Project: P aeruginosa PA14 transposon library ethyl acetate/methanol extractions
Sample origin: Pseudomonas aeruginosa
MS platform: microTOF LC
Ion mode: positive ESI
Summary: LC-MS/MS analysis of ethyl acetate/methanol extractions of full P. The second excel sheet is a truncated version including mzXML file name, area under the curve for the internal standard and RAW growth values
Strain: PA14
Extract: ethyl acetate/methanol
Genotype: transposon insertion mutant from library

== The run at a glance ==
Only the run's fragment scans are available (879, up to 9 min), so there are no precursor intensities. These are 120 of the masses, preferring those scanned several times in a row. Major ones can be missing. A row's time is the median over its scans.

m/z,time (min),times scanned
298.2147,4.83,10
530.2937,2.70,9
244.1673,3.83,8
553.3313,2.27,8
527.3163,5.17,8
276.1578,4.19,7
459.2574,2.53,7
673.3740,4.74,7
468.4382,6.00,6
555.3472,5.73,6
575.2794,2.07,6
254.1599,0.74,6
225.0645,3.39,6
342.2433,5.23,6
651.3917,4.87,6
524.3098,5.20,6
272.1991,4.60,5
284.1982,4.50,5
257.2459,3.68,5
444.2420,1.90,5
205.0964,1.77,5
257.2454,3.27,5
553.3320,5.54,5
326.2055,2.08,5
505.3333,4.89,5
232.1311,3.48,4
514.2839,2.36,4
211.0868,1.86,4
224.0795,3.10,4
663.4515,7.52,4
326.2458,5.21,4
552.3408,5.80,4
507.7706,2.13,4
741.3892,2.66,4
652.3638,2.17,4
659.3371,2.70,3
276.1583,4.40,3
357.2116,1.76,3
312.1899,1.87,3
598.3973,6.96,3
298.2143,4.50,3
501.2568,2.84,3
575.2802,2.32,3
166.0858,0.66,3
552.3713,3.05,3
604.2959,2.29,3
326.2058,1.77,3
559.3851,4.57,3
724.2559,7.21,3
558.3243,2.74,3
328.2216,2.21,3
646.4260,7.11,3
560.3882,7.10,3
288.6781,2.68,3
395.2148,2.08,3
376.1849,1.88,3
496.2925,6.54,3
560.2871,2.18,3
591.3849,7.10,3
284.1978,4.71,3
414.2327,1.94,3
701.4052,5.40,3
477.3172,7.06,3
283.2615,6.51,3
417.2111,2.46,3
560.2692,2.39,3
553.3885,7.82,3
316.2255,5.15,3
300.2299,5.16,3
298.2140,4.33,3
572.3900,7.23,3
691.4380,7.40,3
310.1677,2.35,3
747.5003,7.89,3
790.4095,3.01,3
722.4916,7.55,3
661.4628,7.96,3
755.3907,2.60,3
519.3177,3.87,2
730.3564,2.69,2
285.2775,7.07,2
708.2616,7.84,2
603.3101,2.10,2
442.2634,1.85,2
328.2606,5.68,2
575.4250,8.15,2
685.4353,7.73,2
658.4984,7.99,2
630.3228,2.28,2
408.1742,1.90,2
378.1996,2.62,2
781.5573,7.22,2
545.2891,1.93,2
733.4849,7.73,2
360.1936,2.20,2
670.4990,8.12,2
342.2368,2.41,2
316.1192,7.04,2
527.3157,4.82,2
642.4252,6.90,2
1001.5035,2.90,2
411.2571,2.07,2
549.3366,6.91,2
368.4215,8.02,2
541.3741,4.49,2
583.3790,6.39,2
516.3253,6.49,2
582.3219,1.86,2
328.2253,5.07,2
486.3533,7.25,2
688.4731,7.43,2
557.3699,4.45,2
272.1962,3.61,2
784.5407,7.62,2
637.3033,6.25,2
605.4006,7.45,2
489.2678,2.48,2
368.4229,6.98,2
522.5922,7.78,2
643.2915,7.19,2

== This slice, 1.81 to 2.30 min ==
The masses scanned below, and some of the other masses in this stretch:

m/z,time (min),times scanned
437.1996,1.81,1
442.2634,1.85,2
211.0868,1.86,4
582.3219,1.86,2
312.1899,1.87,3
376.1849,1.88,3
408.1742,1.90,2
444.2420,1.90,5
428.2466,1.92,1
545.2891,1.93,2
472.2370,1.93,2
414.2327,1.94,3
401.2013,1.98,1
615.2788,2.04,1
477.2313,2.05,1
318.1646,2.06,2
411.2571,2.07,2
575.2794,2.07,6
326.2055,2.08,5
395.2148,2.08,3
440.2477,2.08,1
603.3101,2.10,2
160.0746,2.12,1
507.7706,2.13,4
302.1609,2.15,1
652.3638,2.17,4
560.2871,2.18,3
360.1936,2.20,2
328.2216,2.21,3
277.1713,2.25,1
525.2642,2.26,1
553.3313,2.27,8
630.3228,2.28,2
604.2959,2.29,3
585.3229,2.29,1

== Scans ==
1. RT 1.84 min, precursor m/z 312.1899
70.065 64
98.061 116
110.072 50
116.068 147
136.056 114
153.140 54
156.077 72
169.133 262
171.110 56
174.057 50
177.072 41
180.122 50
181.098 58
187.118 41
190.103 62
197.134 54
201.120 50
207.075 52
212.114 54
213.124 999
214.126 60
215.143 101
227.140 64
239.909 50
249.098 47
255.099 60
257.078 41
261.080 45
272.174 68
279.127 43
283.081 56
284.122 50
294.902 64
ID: [M+H]+ of C15H25N3O4; a weak lead is Val-pro-pro, CC(C)C(N)C(=O)N1CCCC1C(=O)N1CCCC1C(=O)O or something close to it. (p = 0.52).
Annotated peaks:
  70.065 = C4H8N+
  98.061 = C5H8NO+
  110.072 = C5H8N3+
  153.140 = C9H17N2+
  156.077 = C6H10N3O2+
  169.133 = C9H17N2O+
  180.122 = C7H18NO4+
  181.098 = C9H13N2O2+
  213.124 = C10H17N2O3+
  227.140 = C11H19N2O3+

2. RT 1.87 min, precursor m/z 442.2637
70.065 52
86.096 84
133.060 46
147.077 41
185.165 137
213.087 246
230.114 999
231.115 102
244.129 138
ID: Ion C20H36N5O6+, likely [M+H]+ of C20H35N5O6; structure open. (p = 0.80).
Annotated peaks:
  70.065 = C4H8N+
  86.096 = C5H12N+
  133.060 = C4H9N2O3+
  147.077 = C5H11N2O3+
  185.165 = C10H21N2O+
  213.087 = C9H13N2O4+
  230.114 = C9H16N3O4+
  244.129 = C10H18N3O4+
Ranked candidates for C20H35N5O6 [M+H]+:
  CCC(C)C(N)C(=O)NC(C(=O)N1CCCC1C(=O)NC(CC(N)=O)C(=O)O)C(C)C (in silico) (0.10)
  CC(C)CC(N)C(=O)NC(C(=O)N1CCCC1C(=O)NC(CC(N)=O)C(=O)O)C(C)C (in silico) (0.05)
  other (0.85)

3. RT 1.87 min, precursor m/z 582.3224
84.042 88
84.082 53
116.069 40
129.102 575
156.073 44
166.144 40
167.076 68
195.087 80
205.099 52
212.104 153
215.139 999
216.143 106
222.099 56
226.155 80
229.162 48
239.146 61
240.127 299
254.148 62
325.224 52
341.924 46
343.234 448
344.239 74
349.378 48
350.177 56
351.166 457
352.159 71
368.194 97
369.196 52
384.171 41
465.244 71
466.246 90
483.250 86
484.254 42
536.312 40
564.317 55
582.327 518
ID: Ion C26H44N7O8+, likely [M+H]+ of C26H43N7O8; structure open. (p = 0.89).
Annotated peaks:
  84.082 = C5H10N+
  129.102 = C6H13N2O+
  215.139 = C10H19N2O3+
  226.155 = C11H20N3O2+
  240.127 = C13H14N5+
  368.194 = C16H26N5O5+
  369.196 = C13H29N4O8+
  564.317 = C26H42N7O7+
  582.327 = precursor
Ranked candidates for C26H43N7O8 [M+H]+:
  CC(C)C(NC(=O)C1CCCN1C(=O)C(CCCCN)NC(=O)C(CCC(N)=O)NC(=O)C1CCC(=O)N1)C(=O)O (in silico) (0.17)
  other (0.83)

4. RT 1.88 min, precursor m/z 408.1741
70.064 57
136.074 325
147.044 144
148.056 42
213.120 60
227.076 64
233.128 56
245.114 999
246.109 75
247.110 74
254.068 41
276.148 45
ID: Ion formula probably C19H26N3O7+. (p = 0.58).
Annotated peaks:
  70.064 = C4H8N+
  147.044 = C9H7O2+
  233.128 = C13H17N2O2+
  245.114 = C10H17N2O5+
  246.109 = C9H16N3O5+
  254.068 = C11H12NO6+
  276.148 = C18H18N3+
Ranked candidates for C19H25N3O7 [M+H]+:
  Tyr-Pro-Glu, NC(Cc1ccc(O)cc1)C(=O)N1CCCC1C(=O)NC(CCC(=O)O)C(=O)O (0.31)
  other (0.69)

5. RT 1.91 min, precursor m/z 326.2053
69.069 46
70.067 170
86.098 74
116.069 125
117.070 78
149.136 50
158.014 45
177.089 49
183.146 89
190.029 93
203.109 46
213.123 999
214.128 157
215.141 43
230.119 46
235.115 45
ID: Ion formula probably C16H28N3O4+. (p = 0.58).
Annotated peaks:
  69.069 = C5H9+
  70.067 = C4H8N+
  116.069 = C5H10NO2+
  117.070 = C9H9+
  203.109 = C13H15O2+
  213.123 = C10H17N2O3+
  230.119 = C14H16NO2+
Ranked candidates for C16H27N3O4 [M+H]+:
  Ile-Pro-Pro, CCC(C)C(N)C(=O)N1CCCC1C(=O)N1CCCC1C(=O)O (0.31)
  Leu-Pro-Pro, CC(C)CC(N)C(=O)N1CCCC1C(=O)N1CCCC1C(=O)O (0.21)
  other (0.48)

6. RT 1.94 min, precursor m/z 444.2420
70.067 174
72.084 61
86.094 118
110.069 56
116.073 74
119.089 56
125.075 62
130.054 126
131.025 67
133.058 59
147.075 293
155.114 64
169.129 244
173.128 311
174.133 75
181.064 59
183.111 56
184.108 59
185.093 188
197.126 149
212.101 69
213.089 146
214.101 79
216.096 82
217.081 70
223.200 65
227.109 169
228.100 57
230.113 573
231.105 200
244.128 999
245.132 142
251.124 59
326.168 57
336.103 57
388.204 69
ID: Ion C19H34N5O7+, likely [M+H]+ of C19H33N5O7; structure open. A better scan would help confirm this. (p = 0.81).
Annotated peaks:
  147.075 = C5H11N2O3+
  173.128 = C8H17N2O2+
  181.064 = C13H9O+
  184.108 = C8H14N3O2+
  185.093 = C8H13N2O3+
  217.081 = C8H13N2O5+
  227.109 = C15H15O2+
  230.113 = C9H16N3O4+
  251.124 = C9H19N2O6+
  388.204 = C17H30N3O7+
Ranked candidates for C19H33N5O7 [M+H]+:
  CC(C)C(NC(=O)C1CCCN1C(=O)C(NC(=O)C(N)CCC(N)=O)C(C)O)C(=O)O (in silico) (0.11)
  other (0.89)

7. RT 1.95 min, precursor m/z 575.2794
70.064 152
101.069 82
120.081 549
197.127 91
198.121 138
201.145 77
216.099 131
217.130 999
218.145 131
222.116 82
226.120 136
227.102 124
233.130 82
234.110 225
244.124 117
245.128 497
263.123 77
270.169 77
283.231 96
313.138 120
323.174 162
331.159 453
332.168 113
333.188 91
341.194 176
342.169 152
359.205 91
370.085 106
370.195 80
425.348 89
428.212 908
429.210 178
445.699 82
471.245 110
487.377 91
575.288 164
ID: Ion formula probably C27H39N6O8+. A better scan would help confirm this. (p = 0.57).
Annotated peaks:
  70.064 = C4H8N+
  120.081 = C8H10N+
  201.145 = C7H17N6O+
  217.130 = C8H17N4O3+
  244.124 = C5H18N5O6+
  245.128 = C14H17N2O2+
  575.288 = precursor
Ranked candidates for C27H38N6O8 [M+H]+:
  NC(=O)CCC(NC(=O)C1CCCN1C(=O)C1CCCN1C(=O)C(N)Cc1ccccc1)C(=O)NC(CO)C(=O)O (0.41)
  other (0.59)

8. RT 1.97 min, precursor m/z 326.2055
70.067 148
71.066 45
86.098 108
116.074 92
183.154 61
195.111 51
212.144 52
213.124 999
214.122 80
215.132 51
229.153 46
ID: [M+H]+ of C16H27N3O4; a weak lead is Ile-Pro-Pro, CCC(C)C(N)C(=O)N1CCCC1C(=O)N1CCCC1C(=O)O or something close to it. (p = 0.51). Likely class: Polypeptides.
Annotated peaks:
  86.098 = C5H12N+
  195.111 = C10H15N2O2+
  212.144 = C15H18N+
  213.124 = C10H17N2O3+
  214.122 = C14H16NO+
  229.153 = C11H21N2O3+
Ranked candidates for C16H27N3O4 [M+H]+:
  Ile-Pro-Pro, CCC(C)C(N)C(=O)N1CCCC1C(=O)N1CCCC1C(=O)O (0.34)
  Leu-Pro-Pro, CC(C)CC(N)C(=O)N1CCCC1C(=O)N1CCCC1C(=O)O (0.30)
  other (0.36)

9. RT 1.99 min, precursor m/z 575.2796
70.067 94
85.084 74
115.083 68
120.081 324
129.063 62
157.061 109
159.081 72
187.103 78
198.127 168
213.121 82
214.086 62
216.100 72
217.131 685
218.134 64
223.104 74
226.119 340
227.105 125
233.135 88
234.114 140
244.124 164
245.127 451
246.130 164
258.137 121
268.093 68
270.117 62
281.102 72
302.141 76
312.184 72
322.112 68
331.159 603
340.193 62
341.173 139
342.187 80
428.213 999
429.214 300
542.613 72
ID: [M+H]+ of C27H38N6O8; probably NC(=O)CCC(NC(=O)C1CCCN1C(=O)C1CCCN1C(=O)C(N)Cc1ccccc1)C(=O)NC(CO)C(=O)O or a near isomer. (p = 0.71).
Annotated peaks:
  70.067 = C4H8N+
  120.081 = C8H10N+
  157.061 = C6H9N2O3+
  159.081 = C11H11O+
  198.127 = C14H16N+
  213.121 = C5H17N4O5+
  214.086 = C13H12NO2+
  223.104 = C6H15N4O5+
  226.119 = C10H16N3O3+
  233.135 = C7H17N6O3+
  234.114 = C13H16NO3+
  244.124 = C5H18N5O6+
  258.137 = C13H16N5O+
  268.093 = C11H14N3O5+

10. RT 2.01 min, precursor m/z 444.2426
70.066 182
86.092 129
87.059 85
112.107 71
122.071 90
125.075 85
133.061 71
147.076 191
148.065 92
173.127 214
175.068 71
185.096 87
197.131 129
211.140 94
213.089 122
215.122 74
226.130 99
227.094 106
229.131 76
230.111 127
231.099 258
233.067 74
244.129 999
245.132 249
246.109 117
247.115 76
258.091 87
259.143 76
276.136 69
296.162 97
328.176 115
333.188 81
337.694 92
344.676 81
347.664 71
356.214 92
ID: Ion C19H34N5O7+, likely [M+H]+ of C19H33N5O7; structure open. A better scan would help confirm this. (p = 0.87).
Annotated peaks:
  70.066 = C4H8N+
  122.071 = C6H8N3+
  133.061 = C4H9N2O3+
  147.076 = C5H11N2O3+
  185.096 = C13H13O+
  197.131 = C15H17+
  211.140 = C6H19N4O4+
  227.094 = C12H11N4O+
  229.131 = C9H17N4O3+
  231.099 = C9H15N2O5+
  244.129 = C10H18N3O4+
  246.109 = C9H16N3O5+
  247.115 = C11H19O6+
  296.162 = C14H22N3O4+
  333.188 = C16H29O7+
Ranked candidates for C19H33N5O7 [M+H]+:
  CC(C)C(NC(=O)C(N)C(C)O)C(=O)N1CCCC1C(=O)NC(CCC(N)=O)C(=O)O (in silico) (0.06)
  CCC(C)C(NC(=O)C(N)CO)C(=O)N1CCCC1C(=O)NC(CCC(N)=O)C(=O)O (in silico) (0.04)
  other (0.90)

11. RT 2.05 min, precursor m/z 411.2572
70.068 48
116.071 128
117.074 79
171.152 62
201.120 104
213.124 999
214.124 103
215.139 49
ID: Ion formula probably C20H35N4O5+. (p = 0.58).
Annotated peaks:
  116.071 = C5H10NO2+
  213.124 = C10H17N2O3+
  214.124 = C14H16NO+
  215.139 = C10H19N2O3+
Ranked candidates for C20H34N4O5 [M+H]+:
  CC(C)C(N)C(=O)NC(C(=O)N1CCCC1C(=O)N1CCCC1C(=O)O)C(C)C (0.43)
  other (0.57)

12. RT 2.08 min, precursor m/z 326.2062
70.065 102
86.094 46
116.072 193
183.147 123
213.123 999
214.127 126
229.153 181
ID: [M+H]+ of C16H27N3O4; a weak lead is Ile-Pro-Pro, CCC(C)C(N)C(=O)N1CCCC1C(=O)N1CCCC1C(=O)O or something close to it. (p = 0.51).
Annotated peaks:
  70.065 = C4H8N+
  116.072 = C5H10NO2+
  183.147 = C10H19N2O+
  213.123 = C10H17N2O3+
  229.153 = C11H21N2O3+
Ranked candidates for C16H27N3O4 [M+H]+:
  Ile-Pro-Pro, CCC(C)C(N)C(=O)N1CCCC1C(=O)N1CCCC1C(=O)O (0.37)
  Leu-Pro-Pro, CC(C)CC(N)C(=O)N1CCCC1C(=O)N1CCCC1C(=O)O (0.30)
  other (0.33)

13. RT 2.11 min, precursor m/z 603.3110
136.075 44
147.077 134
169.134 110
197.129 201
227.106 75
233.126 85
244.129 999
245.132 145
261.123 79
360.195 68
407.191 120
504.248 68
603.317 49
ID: [M+H]+ of C29H42N6O8; probably CC(C)C(N)C(=O)N1CCCC1C(=O)NC(Cc1ccc(O)cc1)C(=O)N1CCCC1C(=O)NC(CCC(N)=O)C(=O)O or a near isomer. (p = 0.77). Likely class: Polypeptides.
Annotated peaks:
  136.075 = C8H10NO+
  147.077 = C5H11N2O3+
  169.134 = C9H17N2O+
  197.129 = C10H17N2O2+
  244.129 = C10H18N3O4+
  261.123 = C14H17N2O3+
  504.248 = C24H34N5O7+
  603.317 = precursor

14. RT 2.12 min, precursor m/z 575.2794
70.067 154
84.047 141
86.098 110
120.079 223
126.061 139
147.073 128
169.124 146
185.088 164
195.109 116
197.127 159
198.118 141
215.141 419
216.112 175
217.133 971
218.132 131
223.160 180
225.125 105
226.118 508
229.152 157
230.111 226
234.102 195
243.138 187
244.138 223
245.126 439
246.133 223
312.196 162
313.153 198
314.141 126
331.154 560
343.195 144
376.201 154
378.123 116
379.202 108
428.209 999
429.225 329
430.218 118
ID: Ion formula probably C27H39N6O8+. A better scan would help confirm this. (p = 0.68).
Annotated peaks:
  120.079 = C8H10N+
  169.124 = C10H17O2+
  195.109 = C5H15N4O4+
  217.133 = C13H17N2O+
  226.118 = C10H16N3O3+
  229.152 = C11H21N2O3+
  234.102 = C15H12N3+
  244.138 = C9H18N5O3+
  312.196 = C20H26NO2+
  379.202 = C23H27N2O3+
  429.225 = C21H29N6O4+
Ranked candidates for C27H38N6O8 [M+H]+:
  NC(=O)CCC(NC(=O)C1CCCN1C(=O)C1CCCN1C(=O)C(N)Cc1ccccc1)C(=O)NC(CO)C(=O)O (0.24)
  other (0.76)

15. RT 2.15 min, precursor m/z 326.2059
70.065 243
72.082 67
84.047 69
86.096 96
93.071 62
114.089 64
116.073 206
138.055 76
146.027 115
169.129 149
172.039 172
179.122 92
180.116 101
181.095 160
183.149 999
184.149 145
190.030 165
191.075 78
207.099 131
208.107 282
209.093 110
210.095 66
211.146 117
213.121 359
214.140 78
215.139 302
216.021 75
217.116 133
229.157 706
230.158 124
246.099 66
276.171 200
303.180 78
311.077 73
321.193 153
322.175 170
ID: Ion formula probably C16H28N3O4+. A better scan would help confirm this. (p = 0.75).
Annotated peaks:
  70.065 = C4H8N+
  72.082 = C4H10N+
  86.096 = C5H12N+
  93.071 = C7H9+
  138.055 = C7H8NO2+
  172.039 = C10H6NO2+
  183.149 = C10H19N2O+
  208.107 = C10H14N3O2+
  209.093 = C10H13N2O3+
  211.146 = C11H19N2O2+
  213.121 = C10H17N2O3+
  215.139 = C10H19N2O3+
  217.116 = C9H17N2O4+
  276.171 = C15H22N3O2+
Ranked candidates for C16H27N3O4 [M+H]+:
  Ile-Pro-Pro, CCC(C)C(N)C(=O)N1CCCC1C(=O)N1CCCC1C(=O)O (0.22)
  Leu-Pro-Pro, CC(C)CC(N)C(=O)N1CCCC1C(=O)N1CCCC1C(=O)O (0.18)
  Pro-Ile-Pro, CCC(C)C(NC(=O)C1CCCN1)C(=O)N1CCCC1C(=O)O (0.05)
  Pro-Leu-Pro, CC(C)CC(NC(=O)C1CCCN1)C(=O)N1CCCC1C(=O)O (0.04)
  other (0.51)

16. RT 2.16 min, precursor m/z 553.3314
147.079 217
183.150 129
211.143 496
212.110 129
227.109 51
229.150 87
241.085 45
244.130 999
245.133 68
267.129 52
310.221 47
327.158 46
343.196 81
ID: Ion C26H45N6O7+, likely [M+H]+ of C26H44N6O7; structure open. A better scan would help confirm this. (p = 0.74).
Annotated peaks:
  147.079 = C10H11O+
  183.150 = C10H19N2O+
  211.143 = C11H19N2O2+
  244.130 = C10H18N3O4+
  267.129 = C8H19N4O6+
  327.158 = C15H23N2O6+

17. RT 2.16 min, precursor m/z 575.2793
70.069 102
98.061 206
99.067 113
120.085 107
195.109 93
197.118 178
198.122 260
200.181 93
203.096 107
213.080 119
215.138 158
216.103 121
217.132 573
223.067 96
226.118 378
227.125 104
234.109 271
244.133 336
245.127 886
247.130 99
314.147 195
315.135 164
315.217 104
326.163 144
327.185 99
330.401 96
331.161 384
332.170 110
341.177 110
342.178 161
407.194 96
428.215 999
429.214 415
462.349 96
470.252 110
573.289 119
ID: [M+H]+ of C27H38N6O8; a weak lead is NC(=O)CCC(NC(=O)C1CCCN1C(=O)C1CCCN1C(=O)C(N)Cc1ccccc1)C(=O)NC(CO)C(=O)O or something close to it. A better scan would help confirm this. (p = 0.60).
Annotated peaks:
  98.061 = C5H8NO+
  195.109 = C5H15N4O4+
  197.118 = C11H17O3+
  198.122 = C9H16N3O2+
  215.138 = C10H19N2O3+
  216.103 = C13H14NO2+
  217.132 = C13H17N2O+
  223.067 = C5H11N4O6+
  226.118 = C10H16N3O3+
  234.109 = C8H16N3O5+
  244.133 = C15H18NO2+
  470.252 = C22H36N3O8+

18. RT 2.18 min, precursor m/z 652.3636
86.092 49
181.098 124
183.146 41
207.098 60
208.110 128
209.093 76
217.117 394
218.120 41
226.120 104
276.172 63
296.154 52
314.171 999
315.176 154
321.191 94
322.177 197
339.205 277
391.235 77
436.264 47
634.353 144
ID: Ion C30H50N7O9+, likely [M+H]+ of C30H49N7O9; structure open. (p = 0.89).
Annotated peaks:
  181.098 = C9H13N2O2+
  209.093 = C10H13N2O3+
  226.120 = C10H16N3O3+
  296.154 = C9H22N5O6+
  634.353 = C30H48N7O8+
Ranked candidates for C30H49N7O9 [M+H]+:
  CC(C)CC(NC(=O)C1CCCN1C(=O)C(N)CCC(N)=O)C(=O)N1CCCC1C(=O)N1CCCC1C(=O)NC(C(=O)O)C(C)O (in silico) (0.13)
  other (0.87)

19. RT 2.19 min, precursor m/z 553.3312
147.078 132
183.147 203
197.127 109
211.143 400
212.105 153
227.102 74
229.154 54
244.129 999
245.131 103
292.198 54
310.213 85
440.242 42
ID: [M+H]+ of C26H44N6O7; a weak lead is CC(C)CC(N)C(=O)N1CCCC1C(=O)NC(C(=O)N1CCCC1C(=O)NC(CCC(N)=O)C(=O)O)C(C)C or something close to it. (p = 0.51).
Annotated peaks:
  229.154 = C11H21N2O3+
  244.129 = C10H18N3O4+

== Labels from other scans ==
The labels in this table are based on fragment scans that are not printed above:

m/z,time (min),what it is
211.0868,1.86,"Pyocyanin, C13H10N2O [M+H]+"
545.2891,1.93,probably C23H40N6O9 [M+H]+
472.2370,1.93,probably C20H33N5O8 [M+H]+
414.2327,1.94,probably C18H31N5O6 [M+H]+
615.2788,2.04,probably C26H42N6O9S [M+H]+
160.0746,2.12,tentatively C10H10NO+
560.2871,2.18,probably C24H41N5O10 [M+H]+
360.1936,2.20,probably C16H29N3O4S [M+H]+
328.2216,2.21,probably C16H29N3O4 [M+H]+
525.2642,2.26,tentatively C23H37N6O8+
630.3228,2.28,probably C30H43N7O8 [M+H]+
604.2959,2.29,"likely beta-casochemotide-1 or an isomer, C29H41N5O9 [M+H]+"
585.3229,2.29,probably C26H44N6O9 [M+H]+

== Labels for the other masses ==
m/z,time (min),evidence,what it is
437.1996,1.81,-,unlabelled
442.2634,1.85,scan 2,probably C20H35N5O6 [M+H]+
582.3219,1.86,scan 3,probably C26H43N7O8 [M+H]+
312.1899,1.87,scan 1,"tentatively Val-pro-pro or an isomer, C15H25N3O4 [M+H]+"
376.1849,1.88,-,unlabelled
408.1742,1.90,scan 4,tentatively C19H26N3O7+
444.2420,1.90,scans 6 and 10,probably C19H33N5O7 [M+H]+
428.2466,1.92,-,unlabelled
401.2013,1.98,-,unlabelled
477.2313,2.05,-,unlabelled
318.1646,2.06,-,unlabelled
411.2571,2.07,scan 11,tentatively C20H35N4O5+
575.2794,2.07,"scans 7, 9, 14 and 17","likely NC(=O)CCC(NC(=O)C1CCCN1C(=O)C1CCCN1C(=O)C(N)Cc1ccccc1)C(=O)NC(CO)C(=O)O or an isomer, C27H38N6O8 [M+H]+"
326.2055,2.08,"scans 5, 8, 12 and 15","tentatively Ile-Pro-Pro or an isomer, C16H27N3O4 [M+H]+"
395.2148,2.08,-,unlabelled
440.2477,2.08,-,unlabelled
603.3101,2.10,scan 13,"likely CC(C)C(N)C(=O)N1CCCC1C(=O)NC(Cc1ccc(O)cc1)C(=O)N1CCCC1C(=O)NC(CCC(N)=O)C(=O)O or an isomer, C29H42N6O8 [M+H]+"
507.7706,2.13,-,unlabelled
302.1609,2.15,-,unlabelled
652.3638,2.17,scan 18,probably C30H49N7O9 [M+H]+
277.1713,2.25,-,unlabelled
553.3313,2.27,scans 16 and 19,"tentatively CC(C)CC(N)C(=O)N1CCCC1C(=O)NC(C(=O)N1CCCC1C(=O)NC(CCC(N)=O)C(=O)O)C(C)C or an isomer, C26H44N6O7 [M+H]+"